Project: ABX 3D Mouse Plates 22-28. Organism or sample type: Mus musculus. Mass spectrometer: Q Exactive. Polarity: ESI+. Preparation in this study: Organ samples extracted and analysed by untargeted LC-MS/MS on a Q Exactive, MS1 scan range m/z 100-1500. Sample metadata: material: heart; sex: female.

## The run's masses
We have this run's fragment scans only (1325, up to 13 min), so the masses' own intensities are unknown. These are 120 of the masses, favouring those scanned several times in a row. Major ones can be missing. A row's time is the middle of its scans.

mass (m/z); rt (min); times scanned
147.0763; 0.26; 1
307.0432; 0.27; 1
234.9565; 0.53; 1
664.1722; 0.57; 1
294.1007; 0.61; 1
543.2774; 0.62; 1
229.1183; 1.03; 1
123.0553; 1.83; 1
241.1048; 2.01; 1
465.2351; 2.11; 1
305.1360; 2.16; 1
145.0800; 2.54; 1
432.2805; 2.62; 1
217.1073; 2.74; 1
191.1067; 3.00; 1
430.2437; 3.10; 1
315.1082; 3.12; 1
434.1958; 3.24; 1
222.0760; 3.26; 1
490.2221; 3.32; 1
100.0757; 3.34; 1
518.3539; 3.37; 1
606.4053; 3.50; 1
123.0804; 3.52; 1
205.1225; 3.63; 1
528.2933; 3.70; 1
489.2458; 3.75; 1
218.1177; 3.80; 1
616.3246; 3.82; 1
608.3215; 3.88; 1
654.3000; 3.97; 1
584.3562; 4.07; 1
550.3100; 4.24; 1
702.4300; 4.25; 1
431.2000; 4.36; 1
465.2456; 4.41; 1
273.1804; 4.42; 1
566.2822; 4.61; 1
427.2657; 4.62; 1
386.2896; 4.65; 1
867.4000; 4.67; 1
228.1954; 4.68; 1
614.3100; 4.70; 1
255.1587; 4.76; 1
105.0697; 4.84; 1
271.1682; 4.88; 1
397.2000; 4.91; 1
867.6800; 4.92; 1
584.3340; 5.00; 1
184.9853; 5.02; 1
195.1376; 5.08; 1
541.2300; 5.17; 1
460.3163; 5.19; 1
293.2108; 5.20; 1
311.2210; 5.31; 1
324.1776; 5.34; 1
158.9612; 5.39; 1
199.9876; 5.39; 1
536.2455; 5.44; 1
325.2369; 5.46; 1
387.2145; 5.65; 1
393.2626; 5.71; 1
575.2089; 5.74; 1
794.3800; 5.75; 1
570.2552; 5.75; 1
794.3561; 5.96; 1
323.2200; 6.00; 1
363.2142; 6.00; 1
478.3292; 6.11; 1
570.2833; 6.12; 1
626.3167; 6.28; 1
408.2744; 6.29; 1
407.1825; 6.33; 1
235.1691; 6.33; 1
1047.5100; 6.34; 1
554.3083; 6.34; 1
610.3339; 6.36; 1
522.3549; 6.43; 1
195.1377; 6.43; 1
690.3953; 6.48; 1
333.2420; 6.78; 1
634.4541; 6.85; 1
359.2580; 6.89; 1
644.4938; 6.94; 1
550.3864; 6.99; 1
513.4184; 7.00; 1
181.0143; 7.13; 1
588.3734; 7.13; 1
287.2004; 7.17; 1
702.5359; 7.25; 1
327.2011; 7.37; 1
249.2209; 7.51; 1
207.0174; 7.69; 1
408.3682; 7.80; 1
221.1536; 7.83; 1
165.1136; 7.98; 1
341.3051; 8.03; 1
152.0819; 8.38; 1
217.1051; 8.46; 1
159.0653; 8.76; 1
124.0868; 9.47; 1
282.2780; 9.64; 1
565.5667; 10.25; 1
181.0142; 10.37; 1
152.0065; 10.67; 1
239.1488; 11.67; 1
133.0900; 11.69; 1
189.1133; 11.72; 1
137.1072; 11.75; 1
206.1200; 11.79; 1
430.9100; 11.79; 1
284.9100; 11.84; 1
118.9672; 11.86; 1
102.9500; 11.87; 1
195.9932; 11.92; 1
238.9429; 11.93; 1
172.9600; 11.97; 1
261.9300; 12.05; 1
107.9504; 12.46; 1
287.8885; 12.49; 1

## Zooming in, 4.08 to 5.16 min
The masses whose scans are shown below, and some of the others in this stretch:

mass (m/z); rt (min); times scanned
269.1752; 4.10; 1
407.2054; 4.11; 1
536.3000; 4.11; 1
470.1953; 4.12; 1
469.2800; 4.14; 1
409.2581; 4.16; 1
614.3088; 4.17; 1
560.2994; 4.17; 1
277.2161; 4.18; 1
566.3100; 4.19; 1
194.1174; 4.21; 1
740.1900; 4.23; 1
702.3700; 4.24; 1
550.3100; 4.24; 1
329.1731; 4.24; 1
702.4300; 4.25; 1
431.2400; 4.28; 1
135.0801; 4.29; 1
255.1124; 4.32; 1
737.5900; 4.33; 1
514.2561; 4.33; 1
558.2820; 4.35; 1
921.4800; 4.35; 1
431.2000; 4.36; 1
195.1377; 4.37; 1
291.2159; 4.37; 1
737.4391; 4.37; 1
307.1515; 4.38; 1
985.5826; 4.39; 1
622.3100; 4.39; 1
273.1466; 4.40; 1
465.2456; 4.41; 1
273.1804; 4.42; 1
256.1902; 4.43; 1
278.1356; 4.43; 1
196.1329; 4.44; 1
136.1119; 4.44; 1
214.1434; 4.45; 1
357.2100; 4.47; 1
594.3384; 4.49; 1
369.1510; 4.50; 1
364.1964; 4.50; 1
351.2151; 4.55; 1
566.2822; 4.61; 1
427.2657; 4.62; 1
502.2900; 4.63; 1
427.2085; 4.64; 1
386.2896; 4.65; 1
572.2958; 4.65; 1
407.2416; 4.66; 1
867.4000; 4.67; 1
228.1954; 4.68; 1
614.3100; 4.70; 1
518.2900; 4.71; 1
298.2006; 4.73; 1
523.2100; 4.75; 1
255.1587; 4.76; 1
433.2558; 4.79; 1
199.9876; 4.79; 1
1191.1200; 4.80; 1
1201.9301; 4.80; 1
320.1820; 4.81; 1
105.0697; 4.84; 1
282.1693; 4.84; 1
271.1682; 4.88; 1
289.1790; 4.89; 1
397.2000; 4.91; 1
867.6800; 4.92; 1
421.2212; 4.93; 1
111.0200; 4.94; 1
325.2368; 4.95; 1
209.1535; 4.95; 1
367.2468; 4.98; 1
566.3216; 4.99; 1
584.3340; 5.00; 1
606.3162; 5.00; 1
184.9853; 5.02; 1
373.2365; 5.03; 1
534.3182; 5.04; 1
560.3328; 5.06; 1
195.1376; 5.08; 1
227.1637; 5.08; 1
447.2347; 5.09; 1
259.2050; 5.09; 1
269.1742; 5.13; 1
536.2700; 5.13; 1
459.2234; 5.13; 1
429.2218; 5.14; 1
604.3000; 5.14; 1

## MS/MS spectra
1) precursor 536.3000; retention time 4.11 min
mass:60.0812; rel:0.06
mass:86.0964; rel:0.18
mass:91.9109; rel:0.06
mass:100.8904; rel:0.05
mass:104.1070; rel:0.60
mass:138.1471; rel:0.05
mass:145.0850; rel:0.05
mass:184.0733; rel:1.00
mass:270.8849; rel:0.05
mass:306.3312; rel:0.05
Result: Ranked ion formulas (unconfirmed): C32H42NO6+, score 0.66. Under C32H42NO6+: peaks explained: 145.0850 C7H13O3+, 104.1070 C5H14NO+, 86.0964 C5H12N+, 60.0812 C3H10N+.

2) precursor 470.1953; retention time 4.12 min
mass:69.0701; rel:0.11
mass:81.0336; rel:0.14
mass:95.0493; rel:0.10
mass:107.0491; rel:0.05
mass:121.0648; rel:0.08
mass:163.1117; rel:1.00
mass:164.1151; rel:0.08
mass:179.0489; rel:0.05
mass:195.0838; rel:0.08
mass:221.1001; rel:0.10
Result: By mass alone: 163.1117 C11H15O+, 121.0648 C8H9O+, 107.0491 C7H7O+, 95.0493 C6H7O+, 81.0336 C5H5O+, 69.0701 C5H9+. Ranked ion formulas (unconfirmed): C21H32N3O7S+, score 0.45. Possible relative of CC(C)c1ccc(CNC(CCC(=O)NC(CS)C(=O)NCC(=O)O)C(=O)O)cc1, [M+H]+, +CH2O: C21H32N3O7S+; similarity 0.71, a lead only.

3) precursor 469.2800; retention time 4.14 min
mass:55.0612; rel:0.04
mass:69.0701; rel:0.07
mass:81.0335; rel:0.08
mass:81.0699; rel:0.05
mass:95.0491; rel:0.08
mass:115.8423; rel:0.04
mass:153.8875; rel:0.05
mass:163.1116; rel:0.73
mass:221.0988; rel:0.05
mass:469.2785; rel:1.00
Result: Ion formula probably C25H41O8+. Another ion of the same compound would help confirm this. Confidence 0.72.
Fragment ions: 69.0701: C5H9+; 81.0335: C5H5O+; 81.0699: C6H9+; 95.0491: C6H7O+; 163.1116: C11H15O+; 469.2785: C25H41O8+ precursor

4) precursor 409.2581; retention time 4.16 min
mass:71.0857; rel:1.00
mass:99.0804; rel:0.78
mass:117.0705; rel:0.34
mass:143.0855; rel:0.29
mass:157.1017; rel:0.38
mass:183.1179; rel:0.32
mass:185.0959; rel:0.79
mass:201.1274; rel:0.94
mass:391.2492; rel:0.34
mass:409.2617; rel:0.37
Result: The ion is C23H37O6+. Confidence 1.00. Class: Fatty Acyls.
Fragment ions: 71.0857: C5H11+; 99.0804: C6H11O+; 117.0705: C9H9+; 143.0855: C11H11+; 157.1017: C12H13+; 185.0959: C13H13O+; 201.1274: C14H17O+; 391.2492: C23H35O5+; 409.2617: C23H37O6+ precursor

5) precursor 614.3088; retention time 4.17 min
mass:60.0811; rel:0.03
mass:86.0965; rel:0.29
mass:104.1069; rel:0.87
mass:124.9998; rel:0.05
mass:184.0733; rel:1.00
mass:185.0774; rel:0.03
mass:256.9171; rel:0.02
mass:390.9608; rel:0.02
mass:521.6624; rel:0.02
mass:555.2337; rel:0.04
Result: Ion formula probably C30H49NO10P+. Confidence 0.90. Class: Glycerophospholipids.
Fragment ions: 86.0965: C5H12N+; 104.1069: C5H14NO+; 124.9998: C2H6O4P+; 184.0733: C5H15NO4P+

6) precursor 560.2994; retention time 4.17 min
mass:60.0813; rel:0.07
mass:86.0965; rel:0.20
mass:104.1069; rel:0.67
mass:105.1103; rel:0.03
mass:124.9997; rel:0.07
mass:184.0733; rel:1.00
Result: By mass alone: 104.1069 C5H14NO+, 86.0965 C5H12N+, 60.0813 C3H10N+. Commonly read as 104.1069 (choline), though other structures fit.

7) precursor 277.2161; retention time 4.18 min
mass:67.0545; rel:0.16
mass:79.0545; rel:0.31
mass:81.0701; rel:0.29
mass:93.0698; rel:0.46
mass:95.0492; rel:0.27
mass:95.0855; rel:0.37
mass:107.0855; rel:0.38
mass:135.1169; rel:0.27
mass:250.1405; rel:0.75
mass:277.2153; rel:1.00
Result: The ion is C18H29O2+. Confidence 1.00.
Fragment ions: 67.0545: C5H7+; 79.0545: C6H7+; 81.0701: C6H9+; 93.0698: C7H9+; 95.0492: C6H7O+; 95.0855: C7H11+; 107.0855: C8H11+; 135.1169: C10H15+; 277.2153: C18H29O2+ precursor

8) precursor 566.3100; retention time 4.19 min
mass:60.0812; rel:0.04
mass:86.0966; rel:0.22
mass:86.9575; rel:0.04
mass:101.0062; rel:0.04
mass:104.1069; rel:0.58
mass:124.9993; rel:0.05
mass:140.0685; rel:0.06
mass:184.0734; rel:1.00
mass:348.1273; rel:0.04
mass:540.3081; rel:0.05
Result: By mass alone: 104.1069 C5H14NO+, 86.0966 C5H12N+. Commonly read as 104.1069 (choline), though other structures fit. Ranked ion formulas (unconfirmed): C28H49NNaO7S+, score 0.08.

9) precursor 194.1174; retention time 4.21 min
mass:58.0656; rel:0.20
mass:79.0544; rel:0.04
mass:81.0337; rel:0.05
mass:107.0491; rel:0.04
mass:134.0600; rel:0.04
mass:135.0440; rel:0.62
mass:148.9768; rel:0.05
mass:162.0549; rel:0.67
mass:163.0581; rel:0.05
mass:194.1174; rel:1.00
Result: Likely formula C11H15NO2 ([M+H]+, ion C11H16NO2+). Confidence 0.83.
Fragment ions: 58.0656: C3H8N+; 79.0544: C6H7+; 81.0337: C5H5O+; 107.0491: C7H7O+; 134.0600: C8H8NO+; 135.0440: C8H7O2+; 194.1174: C11H16NO2+ precursor

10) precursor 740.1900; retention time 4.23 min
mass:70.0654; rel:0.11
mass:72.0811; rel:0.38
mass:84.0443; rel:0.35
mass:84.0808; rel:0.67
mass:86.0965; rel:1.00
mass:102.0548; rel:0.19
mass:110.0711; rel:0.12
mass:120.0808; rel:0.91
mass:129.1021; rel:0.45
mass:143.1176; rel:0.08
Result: By mass alone: 143.1176 C7H15N2O+, 129.1021 C6H13N2O+, 120.0808 C8H10N+, 110.0711 C5H8N3+, 102.0548 C4H8NO2+, 86.0965 C5H12N+, 84.0808 C5H10N+, 84.0443 C4H6NO+, 72.0811 C4H10N+, 70.0654 C4H8N+. Commonly read as 120.0808 (phenylalanine immonium), 84.0808 (lysine or pipecolate immonium), 84.0443 (glutamate or glutamine fragment), though other structures fit.

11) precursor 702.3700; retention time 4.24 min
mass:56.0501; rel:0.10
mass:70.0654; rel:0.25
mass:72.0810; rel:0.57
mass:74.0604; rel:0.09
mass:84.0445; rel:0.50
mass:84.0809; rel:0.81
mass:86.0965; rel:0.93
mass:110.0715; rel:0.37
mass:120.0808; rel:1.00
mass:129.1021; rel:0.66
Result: By mass alone: 129.1021 C6H13N2O+, 120.0808 C8H10N+, 110.0715 C5H8N3+, 86.0965 C5H12N+, 84.0809 C5H10N+, 84.0445 C4H6NO+, 74.0604 C3H8NO+, 72.0810 C4H10N+, 70.0654 C4H8N+, 56.0501 C3H6N+. Commonly read as 120.0808 (phenylalanine immonium), 110.0715 (histidine immonium), 86.0965 (leucine or isoleucine immonium), though other structures fit.

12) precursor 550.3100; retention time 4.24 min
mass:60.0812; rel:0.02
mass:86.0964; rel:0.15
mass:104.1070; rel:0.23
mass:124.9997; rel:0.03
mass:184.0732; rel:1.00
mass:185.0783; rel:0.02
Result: By mass alone: 104.1070 C5H14NO+, 86.0964 C5H12N+. Commonly read as 104.1070 (choline), though other structures fit.

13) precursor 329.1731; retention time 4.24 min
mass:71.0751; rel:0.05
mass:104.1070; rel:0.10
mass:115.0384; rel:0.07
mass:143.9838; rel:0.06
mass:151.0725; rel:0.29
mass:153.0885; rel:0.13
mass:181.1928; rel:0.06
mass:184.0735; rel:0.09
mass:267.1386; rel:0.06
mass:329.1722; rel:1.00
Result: By mass alone: 115.0384 C5H7O3+, 104.1070 C5H14NO+. Commonly read as 104.1070 (choline), though other structures fit.

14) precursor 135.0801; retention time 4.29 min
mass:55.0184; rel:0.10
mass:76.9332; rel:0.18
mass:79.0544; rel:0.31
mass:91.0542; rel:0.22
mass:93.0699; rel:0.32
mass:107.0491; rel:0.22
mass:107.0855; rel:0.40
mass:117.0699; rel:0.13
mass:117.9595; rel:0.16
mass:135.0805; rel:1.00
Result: The ion is C9H11O+. Confidence 1.00.
Fragment ions: 55.0184: C3H3O+; 79.0544: C6H7+; 91.0542: C7H7+; 93.0699: C7H9+; 107.0491: C7H7O+; 107.0855: C8H11+; 117.0699: C9H9+; 135.0805: C9H11O+ precursor

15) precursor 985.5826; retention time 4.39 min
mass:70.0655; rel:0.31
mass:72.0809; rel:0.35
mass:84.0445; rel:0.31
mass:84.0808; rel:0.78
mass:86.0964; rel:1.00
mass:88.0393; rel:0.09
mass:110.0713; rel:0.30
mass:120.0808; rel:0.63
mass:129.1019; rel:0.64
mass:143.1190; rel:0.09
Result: By mass alone: 129.1019 C6H13N2O+, 120.0808 C8H10N+, 110.0713 C5H8N3+, 88.0393 C3H6NO2+, 86.0964 C5H12N+, 84.0808 C5H10N+, 84.0445 C4H6NO+, 72.0809 C4H10N+, 70.0655 C4H8N+. Commonly read as 120.0808 (phenylalanine immonium), 110.0713 (histidine immonium), 86.0964 (leucine or isoleucine immonium), though other structures fit.

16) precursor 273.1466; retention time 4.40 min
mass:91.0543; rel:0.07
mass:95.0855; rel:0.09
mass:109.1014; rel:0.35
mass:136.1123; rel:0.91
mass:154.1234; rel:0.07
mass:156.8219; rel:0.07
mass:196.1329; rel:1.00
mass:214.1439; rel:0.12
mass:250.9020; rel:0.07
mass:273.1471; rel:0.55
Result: By mass alone: 136.1123 C9H14N+, 109.1014 C8H13+, 95.0855 C7H11+, 91.0543 C7H7+.

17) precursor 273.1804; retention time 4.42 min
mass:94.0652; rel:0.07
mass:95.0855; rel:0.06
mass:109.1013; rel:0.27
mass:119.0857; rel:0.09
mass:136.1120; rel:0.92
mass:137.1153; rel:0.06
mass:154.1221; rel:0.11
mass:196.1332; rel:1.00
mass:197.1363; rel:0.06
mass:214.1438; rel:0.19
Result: Likely formula C13H21NO4 ([M+NH4]+, ion C13H25N2O4+). Confidence 0.96.
Fragment ions: 94.0652: C6H8N+; 95.0855: C7H11+; 109.1013: C8H13+; 119.0857: C9H11+; 136.1120: C9H14N+; 154.1221: C9H16NO+; 196.1332: C11H18NO2+; 214.1438: C11H20NO3+

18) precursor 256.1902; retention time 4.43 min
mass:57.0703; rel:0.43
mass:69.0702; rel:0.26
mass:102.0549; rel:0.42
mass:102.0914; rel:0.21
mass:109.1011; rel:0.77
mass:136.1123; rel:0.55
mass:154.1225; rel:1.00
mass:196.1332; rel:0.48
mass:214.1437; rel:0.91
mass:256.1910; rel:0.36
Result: The ion is C14H26NO3+. Confidence 0.95.
Fragment ions: 57.0703: C4H9+; 69.0702: C5H9+; 102.0549: C4H8NO2+; 102.0914: C5H12NO+; 109.1011: C8H13+; 136.1123: C9H14N+; 154.1225: C9H16NO+; 196.1332: C11H18NO2+; 214.1437: C11H20NO3+; 256.1910: C14H26NO3+ precursor

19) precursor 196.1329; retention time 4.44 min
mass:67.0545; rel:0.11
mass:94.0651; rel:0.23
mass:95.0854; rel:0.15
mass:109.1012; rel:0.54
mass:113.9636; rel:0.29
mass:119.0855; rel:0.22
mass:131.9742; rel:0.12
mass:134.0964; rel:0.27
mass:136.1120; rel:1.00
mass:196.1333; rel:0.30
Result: The ion is C11H18NO2+. Confidence 0.99.
Fragment ions: 67.0545: C5H7+; 94.0651: C6H8N+; 95.0854: C7H11+; 109.1012: C8H13+; 119.0855: C9H11+; 134.0964: C9H12N+; 136.1120: C9H14N+; 196.1333: C11H18NO2+ precursor

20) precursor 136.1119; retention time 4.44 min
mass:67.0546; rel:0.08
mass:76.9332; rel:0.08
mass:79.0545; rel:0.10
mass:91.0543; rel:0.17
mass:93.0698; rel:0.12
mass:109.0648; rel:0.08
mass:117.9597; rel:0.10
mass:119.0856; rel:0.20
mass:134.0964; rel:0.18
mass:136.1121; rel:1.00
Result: The ion is C9H14N+. Confidence 0.99.
Fragment ions: 67.0546: C5H7+; 79.0545: C6H7+; 91.0543: C7H7+; 93.0698: C7H9+; 119.0856: C9H11+; 136.1121: C9H14N+ precursor

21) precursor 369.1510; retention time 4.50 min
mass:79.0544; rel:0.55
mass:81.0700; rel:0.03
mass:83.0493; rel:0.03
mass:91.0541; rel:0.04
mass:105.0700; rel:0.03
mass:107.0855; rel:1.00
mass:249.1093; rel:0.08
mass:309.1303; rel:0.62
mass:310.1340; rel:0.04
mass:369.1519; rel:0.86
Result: Likely formula C16H26O8 ([M+Na]+, ion C16H26NaO8+). Confidence 0.96. Class: Carboxylic acids and derivatives.
Fragment ions: 79.0544: C6H7+; 107.0855: C8H11+; 249.1093: C12H18NaO4+; 309.1303: C14H22NaO6+; 369.1519: C16H26NaO8+ precursor
Ranked candidates for C16H26O8 [M+Na]+: 3,6,8-triacetyloxyoctyl acetate, CC(=O)OCCC(CCC(CCOC(C)=O)OC(C)=O)OC(C)=O: 36%; [6-acetyloxy-2,5-bis(acetyloxymethyl)hexyl] acetate, CC(=O)OCC(CCC(COC(C)=O)COC(C)=O)COC(C)=O: 7%; (3,5,6-triacetyloxy-2-methylheptyl) acetate, CC(=O)OCC(C)C(CC(OC(C)=O)C(C)OC(C)=O)OC(C)=O: 6%; other: 51%

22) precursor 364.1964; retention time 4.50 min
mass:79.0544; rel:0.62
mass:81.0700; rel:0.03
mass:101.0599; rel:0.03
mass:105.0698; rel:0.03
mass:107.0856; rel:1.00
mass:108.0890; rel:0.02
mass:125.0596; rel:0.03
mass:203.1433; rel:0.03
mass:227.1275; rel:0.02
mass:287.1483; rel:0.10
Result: Comes out with scan 21, and the two masses fit one molecule, C16H26O8, as [M+Na]+ there and [M+NH4]+ here. The ion is then C16H30NO8+.
Fragment ions: 79.0544: C6H7+; 107.0856: C8H11+; 287.1483: C14H23O6+
Ranked candidates for C16H26O8 [M+NH4]+: 3,6,8-triacetyloxyoctyl acetate, CC(=O)OCCC(CCC(CCOC(C)=O)OC(C)=O)OC(C)=O: 20%; [6-acetyloxy-2,5-bis(acetyloxymethyl)hexyl] acetate, CC(=O)OCC(CCC(COC(C)=O)COC(C)=O)COC(C)=O: 8%; 2,7,8-triacetyloxyoctyl acetate, CC(=O)OCC(CCCCC(COC(C)=O)OC(C)=O)OC(C)=O: 4%; (3,5,6-triacetyloxy-2-methylheptyl) acetate, CC(=O)OCC(C)C(CC(OC(C)=O)C(C)OC(C)=O)OC(C)=O: 4%; other: 64%

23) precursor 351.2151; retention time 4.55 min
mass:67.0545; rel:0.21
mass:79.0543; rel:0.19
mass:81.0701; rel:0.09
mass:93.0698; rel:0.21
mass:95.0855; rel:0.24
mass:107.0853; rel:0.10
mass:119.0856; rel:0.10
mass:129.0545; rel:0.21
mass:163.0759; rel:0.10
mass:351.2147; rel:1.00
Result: Ion formula probably C20H31O5+. Confidence 0.84.
Fragment ions: 67.0545: C5H7+; 79.0543: C6H7+; 81.0701: C6H9+; 93.0698: C7H9+; 95.0855: C7H11+; 107.0853: C8H11+; 119.0856: C9H11+; 129.0545: C6H9O3+; 163.0759: C10H11O2+; 351.2147: C20H31O5+ precursor

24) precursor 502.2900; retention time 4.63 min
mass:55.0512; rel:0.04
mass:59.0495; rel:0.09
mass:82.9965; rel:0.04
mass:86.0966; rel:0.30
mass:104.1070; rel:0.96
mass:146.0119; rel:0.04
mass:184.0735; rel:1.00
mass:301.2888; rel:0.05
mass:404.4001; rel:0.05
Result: lysophosphatidylcholine; LPC 17:4; C25H44NO7P; [M+H]+. The chain is known only by its carbons and double bonds.
Fragment ions: 59.0495: C3H7O+; 86.0966: C5H12N+; 104.1070: C5H14NO+; 184.0735: C5H15NO4P+; 301.2888: C22H37+

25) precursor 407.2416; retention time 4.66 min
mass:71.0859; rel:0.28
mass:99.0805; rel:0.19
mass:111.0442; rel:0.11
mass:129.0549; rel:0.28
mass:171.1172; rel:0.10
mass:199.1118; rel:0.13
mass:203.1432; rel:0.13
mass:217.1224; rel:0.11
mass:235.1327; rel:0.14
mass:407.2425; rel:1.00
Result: Ion formula probably C23H35O6+. Another ion of the same compound would help confirm this. Confidence 0.73.
Fragment ions: 71.0859: C5H11+; 99.0805: C6H11O+; 111.0442: C6H7O2+; 129.0549: C6H9O3+; 171.1172: C13H15+; 199.1118: C14H15O+; 203.1432: C14H19O+; 217.1224: C14H17O2+; 235.1327: C14H19O3+; 407.2425: C23H35O6+ precursor

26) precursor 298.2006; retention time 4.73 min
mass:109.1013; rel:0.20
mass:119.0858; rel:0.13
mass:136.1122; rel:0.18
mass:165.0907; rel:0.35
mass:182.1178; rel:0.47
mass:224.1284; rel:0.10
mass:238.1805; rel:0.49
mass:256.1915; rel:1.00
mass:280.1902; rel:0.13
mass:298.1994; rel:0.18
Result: Ion formula probably C16H28NO4+. Confidence 0.81.
Fragment ions: 109.1013: C8H13+; 119.0858: C9H11+; 136.1122: C9H14N+; 165.0907: C10H13O2+; 182.1178: C10H16NO2+; 224.1284: C12H18NO3+; 238.1805: C14H24NO2+; 256.1915: C14H26NO3+; 280.1902: C16H26NO3+; 298.1994: C16H28NO4+ precursor

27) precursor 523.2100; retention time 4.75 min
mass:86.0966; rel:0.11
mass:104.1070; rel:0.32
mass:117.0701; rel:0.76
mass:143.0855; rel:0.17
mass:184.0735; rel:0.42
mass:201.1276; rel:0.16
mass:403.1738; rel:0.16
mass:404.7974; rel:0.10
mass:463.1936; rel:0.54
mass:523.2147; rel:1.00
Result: By mass alone: 143.0855 C11H11+, 117.0701 C9H9+, 104.1070 C5H14NO+, 86.0966 C5H12N+. Commonly read as 104.1070 (choline), though other structures fit.

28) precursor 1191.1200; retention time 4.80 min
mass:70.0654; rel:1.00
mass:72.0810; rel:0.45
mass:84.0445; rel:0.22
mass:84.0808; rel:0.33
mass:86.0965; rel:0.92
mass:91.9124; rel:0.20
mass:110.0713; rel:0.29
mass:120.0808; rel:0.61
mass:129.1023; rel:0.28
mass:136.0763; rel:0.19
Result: By mass alone: 136.0763 C8H10NO+, 129.1023 C6H13N2O+, 120.0808 C8H10N+, 110.0713 C5H8N3+, 86.0965 C5H12N+, 84.0808 C5H10N+, 84.0445 C4H6NO+, 72.0810 C4H10N+, 70.0654 C4H8N+. Commonly read as 136.0763 (tyrosine immonium), 120.0808 (phenylalanine immonium), 110.0713 (histidine immonium), though other structures fit.

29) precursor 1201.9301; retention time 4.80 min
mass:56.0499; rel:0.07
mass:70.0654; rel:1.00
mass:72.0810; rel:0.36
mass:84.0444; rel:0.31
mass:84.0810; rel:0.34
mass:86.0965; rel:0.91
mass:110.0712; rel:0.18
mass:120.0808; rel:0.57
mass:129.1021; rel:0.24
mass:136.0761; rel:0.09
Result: By mass alone: 136.0761 C8H10NO+, 129.1021 C6H13N2O+, 120.0808 C8H10N+, 110.0712 C5H8N3+, 86.0965 C5H12N+, 84.0810 C5H10N+, 84.0444 C4H6NO+, 72.0810 C4H10N+, 70.0654 C4H8N+, 56.0499 C3H6N+. Commonly read as 120.0808 (phenylalanine immonium), 110.0712 (histidine immonium), 86.0965 (leucine or isoleucine immonium), though other structures fit.

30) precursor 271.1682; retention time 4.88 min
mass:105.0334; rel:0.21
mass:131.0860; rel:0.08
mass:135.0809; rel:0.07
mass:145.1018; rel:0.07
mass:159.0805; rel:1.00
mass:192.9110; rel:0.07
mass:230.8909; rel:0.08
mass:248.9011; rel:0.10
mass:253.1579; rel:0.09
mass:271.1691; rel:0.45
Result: The ion is C18H23O2+. Confidence 0.99.
Fragment ions: 105.0334: C7H5O+; 131.0860: C10H11+; 135.0809: C9H11O+; 145.1018: C11H13+; 159.0805: C11H11O+; 253.1579: C18H21O+; 271.1691: C18H23O2+ precursor
Ranked candidates for C18H22O2 [M+H]+: CC12CC=C3c4ccc(O)cc4CCC3C1CCC2O: 21%; CC12CCC3c4ccc(O)cc4CCC3C1CC1OC12: 5%; other: 74%

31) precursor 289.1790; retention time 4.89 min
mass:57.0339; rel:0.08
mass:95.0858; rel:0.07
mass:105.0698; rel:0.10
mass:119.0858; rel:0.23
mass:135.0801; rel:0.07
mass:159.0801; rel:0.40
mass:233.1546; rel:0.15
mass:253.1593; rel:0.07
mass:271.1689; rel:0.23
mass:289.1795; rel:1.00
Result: The ion is C18H25O3+. Confidence 1.00.
Fragment ions: 57.0339: C3H5O+; 95.0858: C7H11+; 105.0698: C8H9+; 119.0858: C9H11+; 135.0801: C9H11O+; 159.0801: C11H11O+; 233.1546: C15H21O2+; 253.1593: C18H21O+; 271.1689: C18H23O2+; 289.1795: C18H25O3+ precursor

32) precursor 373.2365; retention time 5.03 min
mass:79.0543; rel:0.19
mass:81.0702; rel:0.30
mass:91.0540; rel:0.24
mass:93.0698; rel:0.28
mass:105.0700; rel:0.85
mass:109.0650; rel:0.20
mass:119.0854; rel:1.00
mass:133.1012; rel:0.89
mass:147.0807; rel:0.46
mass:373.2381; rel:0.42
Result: The ion is C23H33O4+. Confidence 0.98.
Fragment ions: 79.0543: C6H7+; 81.0702: C6H9+; 91.0540: C7H7+; 93.0698: C7H9+; 105.0700: C8H9+; 109.0650: C7H9O+; 119.0854: C9H11+; 133.1012: C10H13+; 147.0807: C10H11O+; 373.2381: C23H33O4+ precursor

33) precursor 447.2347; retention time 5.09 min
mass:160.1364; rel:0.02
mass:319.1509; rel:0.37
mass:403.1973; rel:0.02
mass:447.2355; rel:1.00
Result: The ion is C23H36NaO7+. Confidence 0.92. Class: Prenol lipids.
Fragment ions: 319.1509: C16H24NaO5+; 447.2355: C23H36NaO7+ precursor

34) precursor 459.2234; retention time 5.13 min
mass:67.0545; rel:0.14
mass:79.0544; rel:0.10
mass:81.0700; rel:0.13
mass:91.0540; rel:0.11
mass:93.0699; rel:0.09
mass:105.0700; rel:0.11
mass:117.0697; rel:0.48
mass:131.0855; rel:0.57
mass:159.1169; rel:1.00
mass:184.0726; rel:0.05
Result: Ion formula probably C22H35O10+. Confidence 0.62.
Fragment ions: 67.0545: C5H7+; 79.0544: C6H7+; 81.0700: C6H9+; 91.0540: C7H7+; 93.0699: C7H9+; 105.0700: C8H9+; 117.0697: C9H9+; 131.0855: C10H11+; 159.1169: C12H15+

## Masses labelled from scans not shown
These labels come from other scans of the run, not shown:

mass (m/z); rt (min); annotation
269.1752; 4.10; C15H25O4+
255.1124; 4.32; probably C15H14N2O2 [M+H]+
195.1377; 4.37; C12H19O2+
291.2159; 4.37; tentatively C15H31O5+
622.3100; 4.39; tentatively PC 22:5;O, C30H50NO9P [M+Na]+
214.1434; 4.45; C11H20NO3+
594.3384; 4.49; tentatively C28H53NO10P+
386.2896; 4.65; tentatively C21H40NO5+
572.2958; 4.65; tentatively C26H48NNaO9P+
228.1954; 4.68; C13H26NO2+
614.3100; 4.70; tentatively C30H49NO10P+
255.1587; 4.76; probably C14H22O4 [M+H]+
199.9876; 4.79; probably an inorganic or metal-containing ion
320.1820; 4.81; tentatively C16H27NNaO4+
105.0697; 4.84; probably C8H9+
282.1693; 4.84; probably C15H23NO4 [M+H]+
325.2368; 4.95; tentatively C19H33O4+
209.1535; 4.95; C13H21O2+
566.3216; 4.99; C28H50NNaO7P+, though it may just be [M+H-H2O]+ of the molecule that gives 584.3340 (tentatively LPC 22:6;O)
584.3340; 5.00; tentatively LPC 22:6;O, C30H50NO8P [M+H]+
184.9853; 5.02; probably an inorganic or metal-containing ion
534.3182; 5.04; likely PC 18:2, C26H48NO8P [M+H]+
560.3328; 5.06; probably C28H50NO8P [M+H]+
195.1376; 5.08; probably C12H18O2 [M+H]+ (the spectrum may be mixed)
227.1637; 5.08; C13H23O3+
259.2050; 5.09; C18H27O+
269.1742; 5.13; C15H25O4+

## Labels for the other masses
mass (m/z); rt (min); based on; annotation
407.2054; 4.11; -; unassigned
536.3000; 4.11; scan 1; unassigned
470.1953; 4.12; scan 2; unassigned
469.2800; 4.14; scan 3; tentatively C25H41O8+
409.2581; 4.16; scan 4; C23H37O6+
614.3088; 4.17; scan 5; tentatively C30H49NO10P+
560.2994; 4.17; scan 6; unassigned
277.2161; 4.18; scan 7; C18H29O2+
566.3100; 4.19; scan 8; unassigned
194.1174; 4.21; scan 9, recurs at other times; probably C11H15NO2 [M+H]+ (perhaps background, or a peak's tail)
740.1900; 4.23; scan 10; unassigned
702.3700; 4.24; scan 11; unassigned
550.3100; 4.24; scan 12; unassigned
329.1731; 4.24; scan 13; unassigned
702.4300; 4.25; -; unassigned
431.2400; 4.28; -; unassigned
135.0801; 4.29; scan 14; C9H11O+
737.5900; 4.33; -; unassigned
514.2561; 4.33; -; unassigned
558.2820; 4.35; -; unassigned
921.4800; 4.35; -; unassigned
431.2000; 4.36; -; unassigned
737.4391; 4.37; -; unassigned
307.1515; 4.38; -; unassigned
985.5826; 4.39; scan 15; unassigned
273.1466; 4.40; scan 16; unassigned
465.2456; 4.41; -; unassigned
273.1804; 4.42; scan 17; probably C13H21NO4 [M+NH4]+
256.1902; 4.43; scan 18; C14H26NO3+
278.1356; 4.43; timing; probably [M+Na]+ of the molecule that gives 273.1804 (C13H21NO4)
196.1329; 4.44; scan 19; C11H18NO2+
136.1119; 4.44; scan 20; C9H14N+
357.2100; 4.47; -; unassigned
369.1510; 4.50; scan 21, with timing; probably [M+Na]+ of the molecule that gives 364.1964 (C16H26O8)
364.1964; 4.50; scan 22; probably C16H26O8 [M+NH4]+
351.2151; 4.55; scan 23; tentatively C20H31O5+
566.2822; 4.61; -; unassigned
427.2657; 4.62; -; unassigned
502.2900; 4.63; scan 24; LPC 17:4, C25H44NO7P [M+H]+
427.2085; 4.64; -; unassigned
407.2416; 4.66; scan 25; tentatively C23H35O6+
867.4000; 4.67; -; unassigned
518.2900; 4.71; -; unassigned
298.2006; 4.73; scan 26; tentatively C16H28NO4+
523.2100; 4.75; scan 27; unassigned
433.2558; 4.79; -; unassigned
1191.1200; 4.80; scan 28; unassigned
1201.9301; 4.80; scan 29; unassigned
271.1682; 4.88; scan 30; C18H23O2+
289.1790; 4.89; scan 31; C18H25O3+
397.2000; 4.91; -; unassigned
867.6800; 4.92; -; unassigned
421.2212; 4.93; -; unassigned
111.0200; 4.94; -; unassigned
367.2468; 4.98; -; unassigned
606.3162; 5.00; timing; probably [M+Na]+ of the molecule that gives 584.3340 (tentatively LPC 22:6;O)
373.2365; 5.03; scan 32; C23H33O4+
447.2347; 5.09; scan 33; C23H36NaO7+
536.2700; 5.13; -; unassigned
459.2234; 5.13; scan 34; tentatively C22H35O10+
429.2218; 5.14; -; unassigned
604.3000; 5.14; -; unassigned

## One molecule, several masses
- At 4.42 min, 2 masses probably come from one molecule, C13H21NO4: 273.1804 [M+NH4]+ and 278.1356 [M+Na]+.
- At 4.50 min, 2 masses probably come from one molecule, C16H26O8: 364.1964 [M+NH4]+ and 369.1510 [M+Na]+.
- At 5.00 min, 2 masses probably come from one molecule, tentatively LPC 22:6;O (C30H50NO8P): 584.3340 [M+H]+ and 606.3162 [M+Na]+.